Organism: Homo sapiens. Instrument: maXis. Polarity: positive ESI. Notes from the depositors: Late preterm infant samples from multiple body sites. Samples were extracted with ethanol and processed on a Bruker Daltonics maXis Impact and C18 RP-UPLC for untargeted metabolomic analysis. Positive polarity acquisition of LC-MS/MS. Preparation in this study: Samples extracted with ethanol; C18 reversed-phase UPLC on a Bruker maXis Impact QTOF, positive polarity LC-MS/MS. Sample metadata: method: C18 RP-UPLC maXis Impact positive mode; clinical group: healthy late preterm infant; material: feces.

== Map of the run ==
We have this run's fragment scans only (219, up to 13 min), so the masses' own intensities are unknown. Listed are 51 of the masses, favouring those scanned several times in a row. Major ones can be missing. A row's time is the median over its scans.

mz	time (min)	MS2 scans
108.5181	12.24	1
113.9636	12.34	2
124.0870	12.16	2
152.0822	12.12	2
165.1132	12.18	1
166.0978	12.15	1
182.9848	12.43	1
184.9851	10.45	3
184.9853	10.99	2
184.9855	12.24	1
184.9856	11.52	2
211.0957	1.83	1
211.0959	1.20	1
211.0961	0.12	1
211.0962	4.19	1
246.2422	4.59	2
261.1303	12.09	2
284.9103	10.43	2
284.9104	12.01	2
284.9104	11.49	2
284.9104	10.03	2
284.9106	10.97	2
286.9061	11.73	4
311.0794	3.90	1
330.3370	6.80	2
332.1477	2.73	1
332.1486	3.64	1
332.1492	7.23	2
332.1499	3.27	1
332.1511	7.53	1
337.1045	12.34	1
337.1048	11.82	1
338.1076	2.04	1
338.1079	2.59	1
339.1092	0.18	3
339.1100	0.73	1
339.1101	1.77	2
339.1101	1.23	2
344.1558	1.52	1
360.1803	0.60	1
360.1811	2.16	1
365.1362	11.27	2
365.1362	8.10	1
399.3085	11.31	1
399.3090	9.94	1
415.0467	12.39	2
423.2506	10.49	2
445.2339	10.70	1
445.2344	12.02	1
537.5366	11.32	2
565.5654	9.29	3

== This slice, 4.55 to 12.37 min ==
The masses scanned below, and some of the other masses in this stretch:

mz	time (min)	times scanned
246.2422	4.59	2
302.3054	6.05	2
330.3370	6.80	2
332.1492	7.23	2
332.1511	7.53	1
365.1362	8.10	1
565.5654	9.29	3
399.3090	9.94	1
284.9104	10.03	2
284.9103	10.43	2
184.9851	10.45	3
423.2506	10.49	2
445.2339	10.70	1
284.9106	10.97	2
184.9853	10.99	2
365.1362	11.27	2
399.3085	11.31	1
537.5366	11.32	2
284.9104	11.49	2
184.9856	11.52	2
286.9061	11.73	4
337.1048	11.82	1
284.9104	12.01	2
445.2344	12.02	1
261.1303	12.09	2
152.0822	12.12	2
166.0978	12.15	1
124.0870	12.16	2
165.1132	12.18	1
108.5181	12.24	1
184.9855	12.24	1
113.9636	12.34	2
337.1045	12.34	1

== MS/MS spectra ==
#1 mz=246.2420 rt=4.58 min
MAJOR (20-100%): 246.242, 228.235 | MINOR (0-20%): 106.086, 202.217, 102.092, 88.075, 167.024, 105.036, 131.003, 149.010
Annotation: Ion formula C14H32NO2+; adduct and structure open.
Fragment ions: 246.242: C14H32NO2+ (precursor); 228.235: C14H30NO+; 202.217: C12H28NO+

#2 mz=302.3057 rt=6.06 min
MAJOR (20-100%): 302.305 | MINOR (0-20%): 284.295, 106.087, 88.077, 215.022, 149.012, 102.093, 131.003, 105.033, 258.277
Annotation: Ion formula C18H40NO2+; adduct and structure open.
Fragment ions: 302.305: C18H40NO2+ (precursor); 284.295: C18H38NO+; 258.277: C16H36NO+

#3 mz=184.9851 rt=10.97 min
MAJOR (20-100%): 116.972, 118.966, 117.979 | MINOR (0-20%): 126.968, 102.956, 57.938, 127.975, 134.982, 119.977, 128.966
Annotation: Likely inorganic or metal-containing ion.

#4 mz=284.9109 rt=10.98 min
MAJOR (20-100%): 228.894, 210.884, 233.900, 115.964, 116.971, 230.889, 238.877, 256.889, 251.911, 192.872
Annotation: Likely inorganic or metal-containing ion.

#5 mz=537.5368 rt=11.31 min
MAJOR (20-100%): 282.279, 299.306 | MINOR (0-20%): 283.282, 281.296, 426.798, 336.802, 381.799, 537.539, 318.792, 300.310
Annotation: Tentatively N-[2-(hexadecanoylamino)ethyl]hexadecanamide, CCCCCCCCCCCCCCCC(=O)NCCNC(=O)CCCCCCCCCCCCCCC or a related isomer (C34H68N2O2, [M+H]+). Likely class: Fatty Acyls.
Fragment ions: 537.539: C34H69N2O2+ (precursor); 299.306: C18H39N2O+; 282.279: C18H36NO+; 281.296: C18H37N2+

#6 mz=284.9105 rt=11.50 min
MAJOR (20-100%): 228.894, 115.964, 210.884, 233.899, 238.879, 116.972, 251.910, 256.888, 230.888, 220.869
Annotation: Likely inorganic or metal-containing ion.

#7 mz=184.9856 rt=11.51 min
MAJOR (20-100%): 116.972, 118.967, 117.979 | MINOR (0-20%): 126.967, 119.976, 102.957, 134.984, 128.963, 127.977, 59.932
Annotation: Likely inorganic or metal-containing ion.

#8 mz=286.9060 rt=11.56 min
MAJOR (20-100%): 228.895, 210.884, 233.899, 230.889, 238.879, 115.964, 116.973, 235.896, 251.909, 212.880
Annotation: Likely inorganic or metal-containing ion.

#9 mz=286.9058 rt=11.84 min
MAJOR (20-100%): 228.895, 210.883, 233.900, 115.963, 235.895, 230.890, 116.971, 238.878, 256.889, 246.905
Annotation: Likely inorganic or metal-containing ion.

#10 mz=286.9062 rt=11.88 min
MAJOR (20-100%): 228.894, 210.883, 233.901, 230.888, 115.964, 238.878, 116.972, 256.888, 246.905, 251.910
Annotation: Likely inorganic or metal-containing ion.

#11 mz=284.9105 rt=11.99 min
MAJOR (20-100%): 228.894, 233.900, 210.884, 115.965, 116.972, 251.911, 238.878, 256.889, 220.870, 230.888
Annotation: Likely inorganic or metal-containing ion.

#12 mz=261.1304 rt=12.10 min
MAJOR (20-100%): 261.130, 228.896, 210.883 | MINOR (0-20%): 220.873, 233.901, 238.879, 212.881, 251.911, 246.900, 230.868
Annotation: Likely inorganic or metal-containing ion. This scan alone may not settle the call.

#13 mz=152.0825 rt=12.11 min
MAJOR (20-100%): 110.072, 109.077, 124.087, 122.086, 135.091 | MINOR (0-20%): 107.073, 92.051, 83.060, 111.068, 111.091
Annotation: Ion C7H10N3O+, likely [M+H]+ of C7H9N3O; structure open.
Fragment ions: 124.087: C6H10N3+; 110.072: C5H8N3+; 109.077: C6H9N2+; 92.051: C6H6N+; 83.060: C4H7N2+
Chance of each structure for C7H11N3O2 [M+H-H2O]+: 1-Methyl-L-histidine, Cn1cnc(CC(N)C(=O)O)c1: 0.17; other: 0.83

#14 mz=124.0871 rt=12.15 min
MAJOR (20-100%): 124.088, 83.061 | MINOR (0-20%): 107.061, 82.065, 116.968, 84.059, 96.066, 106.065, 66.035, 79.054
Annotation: Tentative composition C6H10N3+. Likely class: Diazines.
Fragment ions: 124.088: C6H10N3+ (precursor); 107.061: C6H7N2+; 83.061: C4H7N2+; 82.065: C5H8N+; 66.035: C4H4N+

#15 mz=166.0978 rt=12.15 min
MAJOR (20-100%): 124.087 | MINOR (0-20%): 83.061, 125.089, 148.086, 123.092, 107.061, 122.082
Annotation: Ion C8H12N3O+, likely [M+H]+ of C8H11N3O; structure open.
Fragment ions: 148.086: C8H10N3+; 124.087: C6H10N3+; 123.092: C7H11N2+; 107.061: C6H7N2+; 83.061: C4H7N2+
Chance of each structure for C8H11N3O [M+H]+: N-(4,6-dimethylpyrimidin-2-yl)acetamide, CC(=O)Nc1nc(C)cc(C)n1: 0.05; N-(2,5-dimethylpyrimidin-4-yl)acetamide, CC(=O)Nc1nc(C)ncc1C (in silico): 0.05; other: 0.90

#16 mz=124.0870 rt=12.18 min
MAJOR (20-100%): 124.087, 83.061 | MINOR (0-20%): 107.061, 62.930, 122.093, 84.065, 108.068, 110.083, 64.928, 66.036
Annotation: Ion formula C6H10N3+; adduct and structure open. Likely class: Diazines.
Fragment ions: 124.087: C6H10N3+ (precursor); 107.061: C6H7N2+; 83.061: C4H7N2+

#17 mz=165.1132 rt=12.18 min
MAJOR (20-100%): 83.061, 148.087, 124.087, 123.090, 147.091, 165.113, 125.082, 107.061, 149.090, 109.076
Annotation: Ion formula C8H13N4+; adduct and structure open.
Fragment ions: 165.113: C8H13N4+ (precursor); 148.087: C8H10N3+; 125.082: C5H9N4+; 124.087: C6H10N3+; 109.076: C6H9N2+; 107.061: C6H7N2+; 83.061: C4H7N2+

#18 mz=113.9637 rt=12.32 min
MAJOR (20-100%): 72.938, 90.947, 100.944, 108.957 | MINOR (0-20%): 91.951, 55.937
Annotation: Likely inorganic or metal-containing ion.

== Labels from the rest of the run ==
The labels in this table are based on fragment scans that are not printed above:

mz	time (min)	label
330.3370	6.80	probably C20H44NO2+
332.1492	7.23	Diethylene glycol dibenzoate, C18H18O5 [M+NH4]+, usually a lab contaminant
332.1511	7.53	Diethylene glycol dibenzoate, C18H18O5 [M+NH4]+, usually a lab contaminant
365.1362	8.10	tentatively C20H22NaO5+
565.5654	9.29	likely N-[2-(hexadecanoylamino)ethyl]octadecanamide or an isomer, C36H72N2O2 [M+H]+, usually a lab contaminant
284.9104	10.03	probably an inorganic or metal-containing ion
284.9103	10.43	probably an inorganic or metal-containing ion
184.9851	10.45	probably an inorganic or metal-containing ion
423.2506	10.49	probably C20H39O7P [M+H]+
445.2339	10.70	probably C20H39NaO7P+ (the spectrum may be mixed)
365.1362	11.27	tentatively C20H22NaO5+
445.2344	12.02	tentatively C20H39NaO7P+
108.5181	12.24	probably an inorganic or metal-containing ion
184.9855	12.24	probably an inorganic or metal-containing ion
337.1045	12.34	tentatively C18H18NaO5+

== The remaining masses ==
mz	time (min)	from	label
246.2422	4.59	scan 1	C14H32NO2+
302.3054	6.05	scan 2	C18H40NO2+
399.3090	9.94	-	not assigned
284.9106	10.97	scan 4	probably an inorganic or metal-containing ion
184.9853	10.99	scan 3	probably an inorganic or metal-containing ion
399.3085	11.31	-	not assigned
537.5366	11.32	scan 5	tentatively N-[2-(hexadecanoylamino)ethyl]hexadecanamide or an isomer, C34H68N2O2 [M+H]+, usually a lab contaminant
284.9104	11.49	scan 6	probably an inorganic or metal-containing ion
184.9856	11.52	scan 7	probably an inorganic or metal-containing ion
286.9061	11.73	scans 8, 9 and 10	probably an inorganic or metal-containing ion
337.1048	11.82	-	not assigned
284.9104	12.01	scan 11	probably an inorganic or metal-containing ion
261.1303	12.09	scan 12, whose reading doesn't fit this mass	not assigned
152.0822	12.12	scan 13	probably C7H9N3O [M+H]+
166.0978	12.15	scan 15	probably C8H11N3O [M+H]+
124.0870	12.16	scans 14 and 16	tentatively C6H10N3+
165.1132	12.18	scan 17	C8H13N4+
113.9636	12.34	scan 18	probably an inorganic or metal-containing ion